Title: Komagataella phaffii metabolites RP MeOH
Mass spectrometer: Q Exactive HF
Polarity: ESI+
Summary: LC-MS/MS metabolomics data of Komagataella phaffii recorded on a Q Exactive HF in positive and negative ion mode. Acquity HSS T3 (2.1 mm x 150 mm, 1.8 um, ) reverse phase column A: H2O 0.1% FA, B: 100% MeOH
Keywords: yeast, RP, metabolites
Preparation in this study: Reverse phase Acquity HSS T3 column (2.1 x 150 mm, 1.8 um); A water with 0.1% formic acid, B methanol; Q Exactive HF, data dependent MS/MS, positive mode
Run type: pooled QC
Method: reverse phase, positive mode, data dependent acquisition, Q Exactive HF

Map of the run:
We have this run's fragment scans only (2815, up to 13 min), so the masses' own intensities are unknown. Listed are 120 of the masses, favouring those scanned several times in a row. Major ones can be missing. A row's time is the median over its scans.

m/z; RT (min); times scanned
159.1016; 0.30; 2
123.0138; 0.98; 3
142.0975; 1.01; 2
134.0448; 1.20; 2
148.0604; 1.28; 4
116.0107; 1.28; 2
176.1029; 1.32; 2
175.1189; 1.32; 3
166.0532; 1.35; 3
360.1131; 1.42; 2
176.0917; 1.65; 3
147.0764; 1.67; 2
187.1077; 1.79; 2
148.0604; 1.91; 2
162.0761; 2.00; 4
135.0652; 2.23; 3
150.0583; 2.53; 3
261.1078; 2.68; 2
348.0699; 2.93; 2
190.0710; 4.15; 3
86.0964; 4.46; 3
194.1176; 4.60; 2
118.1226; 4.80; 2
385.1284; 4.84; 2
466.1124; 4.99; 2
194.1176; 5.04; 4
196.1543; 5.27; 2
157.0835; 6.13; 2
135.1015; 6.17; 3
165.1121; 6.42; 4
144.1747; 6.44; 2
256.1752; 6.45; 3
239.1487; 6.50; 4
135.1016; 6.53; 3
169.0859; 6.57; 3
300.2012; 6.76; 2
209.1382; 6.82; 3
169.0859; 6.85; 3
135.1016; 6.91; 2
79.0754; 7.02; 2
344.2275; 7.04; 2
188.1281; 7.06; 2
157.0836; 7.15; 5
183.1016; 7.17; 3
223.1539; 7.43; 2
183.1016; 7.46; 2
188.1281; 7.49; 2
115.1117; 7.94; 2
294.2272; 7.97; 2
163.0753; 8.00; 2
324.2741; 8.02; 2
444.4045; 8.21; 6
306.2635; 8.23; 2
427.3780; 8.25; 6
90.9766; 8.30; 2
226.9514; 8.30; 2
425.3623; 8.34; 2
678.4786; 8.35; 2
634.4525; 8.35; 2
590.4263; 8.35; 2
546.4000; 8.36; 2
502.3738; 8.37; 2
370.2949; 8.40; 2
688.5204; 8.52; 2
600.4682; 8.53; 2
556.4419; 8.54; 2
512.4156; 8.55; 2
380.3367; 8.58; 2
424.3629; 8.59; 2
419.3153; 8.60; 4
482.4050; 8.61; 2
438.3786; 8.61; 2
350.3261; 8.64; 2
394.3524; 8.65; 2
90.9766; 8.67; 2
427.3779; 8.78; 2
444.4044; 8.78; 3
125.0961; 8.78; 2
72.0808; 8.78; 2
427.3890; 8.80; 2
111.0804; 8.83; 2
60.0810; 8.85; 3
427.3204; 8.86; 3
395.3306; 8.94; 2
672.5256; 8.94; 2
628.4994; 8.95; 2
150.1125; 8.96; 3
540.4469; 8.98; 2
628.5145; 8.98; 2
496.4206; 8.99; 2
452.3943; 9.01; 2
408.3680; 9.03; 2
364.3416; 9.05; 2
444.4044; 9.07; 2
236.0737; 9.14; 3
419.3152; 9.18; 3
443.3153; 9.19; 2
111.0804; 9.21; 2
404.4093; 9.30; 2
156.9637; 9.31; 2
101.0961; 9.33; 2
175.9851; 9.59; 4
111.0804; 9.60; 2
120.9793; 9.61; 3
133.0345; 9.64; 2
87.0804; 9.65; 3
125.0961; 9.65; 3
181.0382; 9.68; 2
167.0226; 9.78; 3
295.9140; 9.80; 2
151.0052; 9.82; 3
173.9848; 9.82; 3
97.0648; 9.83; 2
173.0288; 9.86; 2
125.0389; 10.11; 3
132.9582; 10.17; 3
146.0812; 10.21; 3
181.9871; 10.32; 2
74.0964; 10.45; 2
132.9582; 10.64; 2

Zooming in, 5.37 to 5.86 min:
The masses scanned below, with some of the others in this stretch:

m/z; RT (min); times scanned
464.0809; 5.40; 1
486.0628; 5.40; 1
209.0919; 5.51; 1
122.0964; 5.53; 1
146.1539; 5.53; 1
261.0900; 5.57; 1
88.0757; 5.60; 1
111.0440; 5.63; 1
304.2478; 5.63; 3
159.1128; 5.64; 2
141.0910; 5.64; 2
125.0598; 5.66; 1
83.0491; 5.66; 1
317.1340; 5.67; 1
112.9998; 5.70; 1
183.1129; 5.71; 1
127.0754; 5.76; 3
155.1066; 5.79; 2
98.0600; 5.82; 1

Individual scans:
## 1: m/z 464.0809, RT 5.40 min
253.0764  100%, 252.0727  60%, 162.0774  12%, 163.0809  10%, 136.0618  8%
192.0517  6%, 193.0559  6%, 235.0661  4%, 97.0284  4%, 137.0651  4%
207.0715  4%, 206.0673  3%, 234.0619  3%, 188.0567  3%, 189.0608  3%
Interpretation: [M+H]+ of C14H18N5O11P. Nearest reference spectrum 2-[[9-[(2S,3S,4R,5R)-3,4-dihydroxy-5-(phosphonooxymethyl)oxolan-2-yl]purin-6-yl]amino]butanedioic acid, O=C(O)CC(Nc1ncnc2c1ncn2C1OC(COP(=O)(O)O)C(O)C1O)C(=O)O; the fit is partial, so an isomer is as likely. Class: Nucleosides, nucleotides, and analogues > Purine nucleotides.
Annotated peaks:
- 252.0727 C9H10N5O4+
- 234.0619 C9H8N5O3+
- 207.0715 C5H11N4O5+
- 206.0673 C8H8N5O2+
- 193.0559 C4H9N4O5+
- 192.0517 C7H6N5O2+
- 188.0567 C8H6N5O+
- 162.0774 C7H8N5+
- 136.0618 C5H6N5+
- 97.0284 C5H5O2+

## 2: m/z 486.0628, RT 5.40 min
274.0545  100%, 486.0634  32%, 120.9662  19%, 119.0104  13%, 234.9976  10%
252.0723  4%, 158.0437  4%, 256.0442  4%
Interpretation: Appears at about the same time as scan 1, and the two masses fit one molecule, C14H18N5O11P, as [M+H]+ there and [M+Na]+ here. Without that clue: [M+Na]+ of C14H18N5O11P, probably N(6)-(1,2-dicarboxyethyl)-AMP, O=C(O)CC(Nc1ncnc2c1ncn2C1OC(COP(=O)(O)O)C(O)C1O)C(=O)O. (p = 0.78). Likely class: Purine nucleotides.
Annotated peaks:
- 486.0634 precursor
- 119.0104 C5H4NaO2+
Ranked candidates for C14H18N5O11P [M+Na]+:
- N(6)-(1,2-dicarboxyethyl)-AMP, O=C(O)CC(Nc1ncnc2c1ncn2C1OC(COP(=O)(O)O)C(O)C1O)C(=O)O (78%)
- none of these (22%)

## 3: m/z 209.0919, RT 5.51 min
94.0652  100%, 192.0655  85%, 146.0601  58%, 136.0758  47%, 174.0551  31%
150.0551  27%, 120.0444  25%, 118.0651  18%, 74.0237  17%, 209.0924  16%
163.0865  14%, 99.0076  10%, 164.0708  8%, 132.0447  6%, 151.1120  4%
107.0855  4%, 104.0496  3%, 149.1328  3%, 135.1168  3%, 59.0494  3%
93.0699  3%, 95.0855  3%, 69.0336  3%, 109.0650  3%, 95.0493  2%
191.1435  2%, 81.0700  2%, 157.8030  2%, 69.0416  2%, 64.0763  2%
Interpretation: Kynurenine, C10H12N2O3, [M+H]+, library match (level 2). SMILES Nc1ccccc1C(=O)CC(N)C(=O)O. Belongs to Organic oxygen compounds / Organooxygen compounds.
Annotated peaks:
- 209.0924 precursor
- 192.0655 C10H10NO3+ (loss of NH3)
- 174.0551 C10H8NO2+ (loss of H2O + NH3)
- 164.0708 C9H10NO2+ (loss of CH3NO)
- 163.0865 C9H11N2O+ (loss of CH2O2)
- 150.0551 C8H8NO2+ (loss of C2H5NO)
- 146.0601 C9H8NO+ (loss of CH5NO2)
- 136.0758 C8H10NO+ (loss of C2H3NO2)
- 132.0447 C8H6NO+ (loss of C2H7NO2)
- 120.0444 C7H6NO+ (loss of C3H7NO2)
- 118.0651 C8H8N+ (loss of C2H5NO3)
- 104.0496 C7H6N+ (loss of C3H7NO3)
- 99.0076 C4H3O3+ (loss of C6H10N2)
- 94.0652 C6H8N+ (loss of C4H5NO3)
- 74.0237 C2H4NO2+ (loss of C8H9NO)

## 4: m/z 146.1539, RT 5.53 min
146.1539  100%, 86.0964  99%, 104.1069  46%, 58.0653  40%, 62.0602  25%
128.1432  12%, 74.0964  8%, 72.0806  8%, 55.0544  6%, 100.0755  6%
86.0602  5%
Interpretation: Likely formula C8H19NO ([M+H]+, ion C8H20NO+). (p = 0.86). Likely class: Organonitrogen compounds.
Annotated peaks:
- 146.1539 precursor
- 128.1432 C8H18N+ (loss of H2O)
- 104.1069 C5H14NO+ (loss of C3H6)
- 86.0964 C5H12N+ (loss of C3H8O)
- 74.0964 C4H12N+ (loss of C4H8O)
- 72.0806 C4H10N+ (loss of C4H10O)
- 62.0602 C2H8NO+ (loss of C6H12)
- 58.0653 C3H8N+ (loss of C5H12O)
- 55.0544 C4H7+
Ranked candidates for C8H19NO [M+H]+:
- N-ethyl-N-propylpropan-1-amine oxide, CCC[N+]([O-])(CC)CCC (31%)
- CCCC[N+](C)([O-])CCC (in silico) (6%)
- none of these (63%)

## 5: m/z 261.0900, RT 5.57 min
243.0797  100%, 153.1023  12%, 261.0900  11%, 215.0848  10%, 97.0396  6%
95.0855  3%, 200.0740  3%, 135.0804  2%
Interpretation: Likely formula C10H16N2O4S ([M+H]+, ion C10H17N2O4S+). (p = 0.99). Likely class: Biotin and derivatives.
Annotated peaks:
- 261.0900 precursor
- 243.0797 C10H15N2O3S+ (loss of H2O)
- 215.0848 C9H15N2O2S+ (loss of CH2O2)
- 153.1023 C8H13N2O+ (loss of C2H4O3S)
- 97.0396 C4H5N2O+ (loss of C6H12O3S)
Ranked candidates for C10H16N2O4S [M+H]+:
- Biotin sulfoxide, O=C(O)CCCCC1C2NC(=O)NC2C[S+]1[O-] (46%)
- none of these (54%)

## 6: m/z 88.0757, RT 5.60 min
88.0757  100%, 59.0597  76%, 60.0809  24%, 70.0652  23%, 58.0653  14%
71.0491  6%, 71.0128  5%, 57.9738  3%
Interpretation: Likely formula C4H9NO ([M+H]+, ion C4H10NO+).

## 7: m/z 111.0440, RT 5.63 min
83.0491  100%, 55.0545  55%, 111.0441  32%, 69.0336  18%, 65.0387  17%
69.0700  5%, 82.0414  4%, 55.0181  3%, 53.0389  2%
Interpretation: Ion formula C6H7O2+; adduct and structure open. Possibly formed in the source. (p = 1.00).
Annotated peaks:
- 111.0441 precursor
- 83.0491 C5H7O+ (loss of CO)
- 69.0336 C4H5O+ (loss of C2H2O)
- 65.0387 C5H5+ (loss of CH2O2)
- 55.0545 C4H7+ (loss of C2O2)

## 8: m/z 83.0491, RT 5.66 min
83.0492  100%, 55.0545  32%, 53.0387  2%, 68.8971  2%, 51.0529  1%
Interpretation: Likely formula C5H6O ([M+H]+, ion C5H7O+). (p = 0.80).
Annotated peaks:
- 83.0492 precursor
- 55.0545 C4H7+ (loss of CO)
- 53.0387 C4H5+ (loss of CH2O)
Ranked candidates for C5H6O [M+H]+:
- 1-methylcycloprop-2-ene-1-carbaldehyde, CC1(C=O)C=C1 (13%)
- 3-methylcyclopropene-1-carbaldehyde, CC1C=C1C=O (10%)
- 2-methylcycloprop-2-ene-1-carbaldehyde, CC1=CC1C=O (4%)
- 2-Methylfuran, Cc1ccco1 (3%)
- none of these (70%)

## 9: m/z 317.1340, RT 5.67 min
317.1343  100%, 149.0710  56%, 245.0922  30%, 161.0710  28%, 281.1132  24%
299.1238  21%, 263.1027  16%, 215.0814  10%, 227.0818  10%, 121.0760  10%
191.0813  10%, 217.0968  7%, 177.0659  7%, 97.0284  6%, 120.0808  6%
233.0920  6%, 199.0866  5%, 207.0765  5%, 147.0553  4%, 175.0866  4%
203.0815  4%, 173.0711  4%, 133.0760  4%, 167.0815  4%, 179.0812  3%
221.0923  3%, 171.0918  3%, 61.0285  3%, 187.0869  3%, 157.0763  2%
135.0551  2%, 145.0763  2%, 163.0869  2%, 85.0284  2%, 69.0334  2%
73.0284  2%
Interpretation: Likely formula C13H20N2O7 ([M+H]+, ion C13H21N2O7+). (p = 1.00).
Annotated peaks:
- 317.1343 precursor
- 299.1238 C13H19N2O6+ (loss of H2O)
- 281.1132 C13H17N2O5+ (loss of 2 H2O)
- 263.1027 C13H15N2O4+ (loss of 3 H2O)
- 245.0922 C13H13N2O3+
- 233.0920 C12H13N2O3+
- 227.0818 C13H11N2O2+
- 221.0923 C11H13N2O3+
- 217.0968 C12H13N2O2+
- 215.0814 C12H11N2O2+
- 207.0765 C10H11N2O3+
- 203.0815 C11H11N2O2+
- 199.0866 C12H11N2O+
- 191.0813 C10H11N2O2+
- 187.0869 C11H11N2O+
- 179.0812 C9H11N2O2+ (loss of C4H10O5)
- 175.0866 C10H11N2O+
- 173.0711 C10H9N2O+
- 171.0918 C11H11N2+
- 167.0815 C8H11N2O2+ (loss of C5H10O5)
- 161.0710 C9H9N2O+
- 157.0763 C10H9N2+
- 149.0710 C8H9N2O+ (loss of C5H12O6)
- 147.0553 C8H7N2O+
- 145.0763 C9H9N2+
- 135.0551 C7H7N2O+ (loss of C6H14O6)
- 133.0760 C8H9N2+ (loss of C5H12O7)
- 121.0760 C7H9N2+ (loss of C6H12O7)
- 120.0808 C8H10N+ (loss of C5H11NO7)
- 97.0284 C5H5O2+
- 61.0285 C2H5O2+

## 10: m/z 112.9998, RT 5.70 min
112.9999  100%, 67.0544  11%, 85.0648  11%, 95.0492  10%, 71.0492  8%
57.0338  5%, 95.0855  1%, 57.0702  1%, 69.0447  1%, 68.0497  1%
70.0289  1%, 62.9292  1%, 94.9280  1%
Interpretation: Not annotated.

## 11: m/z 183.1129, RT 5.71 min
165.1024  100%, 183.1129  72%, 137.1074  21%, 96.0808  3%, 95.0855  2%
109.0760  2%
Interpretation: Likely formula C9H14N2O2 ([M+H]+, ion C9H15N2O2+). (p = 0.99). Likely class: Azoles.
Annotated peaks:
- 183.1129 precursor
- 165.1024 C9H13N2O+ (loss of H2O)
- 137.1074 C8H13N2+ (loss of CH2O2)

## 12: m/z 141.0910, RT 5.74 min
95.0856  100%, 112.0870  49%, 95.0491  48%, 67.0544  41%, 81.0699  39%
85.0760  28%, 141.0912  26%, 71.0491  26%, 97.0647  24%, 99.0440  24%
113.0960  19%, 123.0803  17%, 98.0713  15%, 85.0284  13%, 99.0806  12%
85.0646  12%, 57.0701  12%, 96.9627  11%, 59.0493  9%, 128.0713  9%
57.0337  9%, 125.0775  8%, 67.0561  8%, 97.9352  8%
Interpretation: Likely formula C8H12O2 ([M+H]+, ion C8H13O2+). (p = 0.81).
Annotated peaks:
- 141.0912 precursor
- 123.0803 C8H11O+ (loss of H2O)
- 113.0960 C7H13O+ (loss of CO)
- 99.0806 C6H11O+ (loss of C2H2O)
- 99.0440 C5H7O2+ (loss of C3H6)
- 97.0647 C6H9O+ (loss of C2H4O)
- 95.0856 C7H11+ (loss of CH2O2)
- 95.0491 C6H7O+ (loss of C2H6O)
- 85.0646 C5H9O+ (loss of C3H4O)
- 85.0284 C4H5O2+ (loss of C4H8)
- 81.0699 C6H9+ (loss of C2H4O2)
- 71.0491 C4H7O+ (loss of C4H6O)
- 67.0544 C5H7+ (loss of C3H6O2)
- 59.0493 C3H7O+ (loss of C5H6O)
- 57.0701 C4H9+ (loss of C4H4O2)
- 57.0337 C3H5O+ (loss of C5H8O)

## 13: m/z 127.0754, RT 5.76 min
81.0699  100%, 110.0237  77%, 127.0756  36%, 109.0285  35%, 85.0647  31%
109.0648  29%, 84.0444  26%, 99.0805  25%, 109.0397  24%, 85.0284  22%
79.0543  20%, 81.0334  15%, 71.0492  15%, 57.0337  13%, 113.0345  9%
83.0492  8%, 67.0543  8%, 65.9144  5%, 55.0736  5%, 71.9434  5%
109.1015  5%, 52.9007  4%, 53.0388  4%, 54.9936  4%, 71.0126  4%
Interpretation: Likely formula C7H10O2 ([M+H]+, ion C7H11O2+). (p = 0.83).
Annotated peaks:
- 127.0756 precursor
- 109.0648 C7H9O+ (loss of H2O)
- 99.0805 C6H11O+ (loss of CO)
- 85.0647 C5H9O+ (loss of C2H2O)
- 85.0284 C4H5O2+ (loss of C3H6)
- 83.0492 C5H7O+ (loss of C2H4O)
- 81.0699 C6H9+ (loss of CH2O2)
- 81.0334 C5H5O+ (loss of C2H6O)
- 79.0543 C6H7+ (loss of CH4O2)
- 71.0492 C4H7O+ (loss of C3H4O)
- 71.0126 C3H3O2+ (loss of C4H8)
- 67.0543 C5H7+ (loss of C2H4O2)
- 57.0337 C3H5O+ (loss of C4H6O)
- 53.0388 C4H5+ (loss of C3H6O2)

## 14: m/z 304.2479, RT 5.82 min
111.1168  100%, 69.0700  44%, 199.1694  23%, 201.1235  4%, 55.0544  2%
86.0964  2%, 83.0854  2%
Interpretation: Ion formula C16H34NO4+; adduct and structure open. (p = 1.00). Likely class: Carboxylic acids and derivatives.
Annotated peaks:
- 199.1694 C12H23O2+ (loss of C4H11NO2)
- 111.1168 C8H15+ (loss of C8H19NO4)
- 69.0700 C5H9+

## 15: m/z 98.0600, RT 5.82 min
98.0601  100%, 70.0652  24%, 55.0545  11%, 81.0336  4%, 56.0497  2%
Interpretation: Ion formula C5H8NO+; adduct and structure open. (p = 1.00).
Annotated peaks:
- 98.0601 precursor
- 81.0336 C5H5O+ (loss of NH3)
- 70.0652 C4H8N+ (loss of CO)
- 56.0497 C3H6N+ (loss of C2H2O)
- 55.0545 C4H7+ (loss of HNCO)

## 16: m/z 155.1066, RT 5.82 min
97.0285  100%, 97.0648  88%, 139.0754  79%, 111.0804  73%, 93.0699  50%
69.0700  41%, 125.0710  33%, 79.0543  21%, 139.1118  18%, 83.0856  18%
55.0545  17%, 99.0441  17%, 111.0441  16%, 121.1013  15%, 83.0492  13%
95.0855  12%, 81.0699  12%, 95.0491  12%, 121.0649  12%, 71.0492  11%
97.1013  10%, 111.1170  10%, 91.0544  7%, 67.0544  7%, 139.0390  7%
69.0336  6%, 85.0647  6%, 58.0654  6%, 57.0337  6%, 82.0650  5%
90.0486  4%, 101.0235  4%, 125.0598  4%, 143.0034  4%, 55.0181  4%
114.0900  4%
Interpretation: Likely formula C9H14O2 ([M+H]+, ion C9H15O2+). (p = 0.88).
Annotated peaks:
- 139.0754 C8H11O2+ (loss of CH4)
- 125.0598 C7H9O2+ (loss of C2H6)
- 121.0649 C8H9O+
- 111.1170 C8H15+ (loss of CO2)
- 111.0804 C7H11O+ (loss of C2H4O)
- 111.0441 C6H7O2+ (loss of C3H8)
- 99.0441 C5H7O2+ (loss of C4H8)
- 97.1013 C7H13+ (loss of C2H2O2)
- 97.0648 C6H9O+ (loss of C3H6O)
- 97.0285 C5H5O2+ (loss of C4H10)
- 95.0855 C7H11+ (loss of C2H4O2)
- 95.0491 C6H7O+ (loss of C3H8O)
- 93.0699 C7H9+ (loss of C2H6O2)
- 91.0544 C7H7+
- 85.0647 C5H9O+ (loss of C4H6O)
- 83.0856 C6H11+ (loss of C3H4O2)
- 83.0492 C5H7O+ (loss of C4H8O)
- 81.0699 C6H9+ (loss of C3H6O2)
- 79.0543 C6H7+ (loss of C3H8O2)
- 71.0492 C4H7O+ (loss of C5H8O)
- 69.0700 C5H9+ (loss of C4H6O2)
- 69.0336 C4H5O+ (loss of C5H10O)
- 67.0544 C5H7+ (loss of C4H8O2)
- 57.0337 C3H5O+ (loss of C6H10O)
- 55.0545 C4H7+ (loss of C5H8O2)

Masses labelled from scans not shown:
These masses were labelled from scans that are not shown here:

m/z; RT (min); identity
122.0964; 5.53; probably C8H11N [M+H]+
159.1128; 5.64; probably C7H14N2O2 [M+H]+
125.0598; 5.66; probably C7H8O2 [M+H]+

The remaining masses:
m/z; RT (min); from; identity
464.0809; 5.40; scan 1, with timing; tentatively 2-[[9-[(2S,3S,4R,5R)-3,4-dihydroxy-5-(phosphonooxymethyl)oxolan-2-yl]purin-6-yl]amino]butanedioic acid or an isomer, C14H18N5O11P [M+H]+, though it may just be [M+H]+ of the molecule that gives 486.0628 (likely N(6)-(1,2-dicarboxyethyl)-AMP)
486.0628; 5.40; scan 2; likely N(6)-(1,2-dicarboxyethyl)-AMP, C14H18N5O11P [M+Na]+
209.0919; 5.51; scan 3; putatively Kynurenine, C10H12N2O3 [M+H]+
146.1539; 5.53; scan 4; probably C8H19NO [M+H]+
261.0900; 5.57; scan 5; probably C10H16N2O4S [M+H]+
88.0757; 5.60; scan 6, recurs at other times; probably C4H9NO [M+H]+ (perhaps background, or a peak's tail)
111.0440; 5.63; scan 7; C6H7O2+
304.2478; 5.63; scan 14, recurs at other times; C16H34NO4+ (perhaps background, or a peak's tail)
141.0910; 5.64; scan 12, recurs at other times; probably C8H12O2 [M+H]+ (perhaps background, or a peak's tail)
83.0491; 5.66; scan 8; probably C5H6O [M+H]+
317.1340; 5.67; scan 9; probably C13H20N2O7 [M+H]+
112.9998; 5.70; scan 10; not assigned
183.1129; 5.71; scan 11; probably C9H14N2O2 [M+H]+
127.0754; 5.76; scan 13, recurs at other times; probably C7H10O2 [M+H]+ (perhaps background, or a peak's tail)
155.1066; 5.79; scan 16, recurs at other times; probably C9H14O2 [M+H]+ (perhaps background, or a peak's tail)
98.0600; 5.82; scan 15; C5H8NO+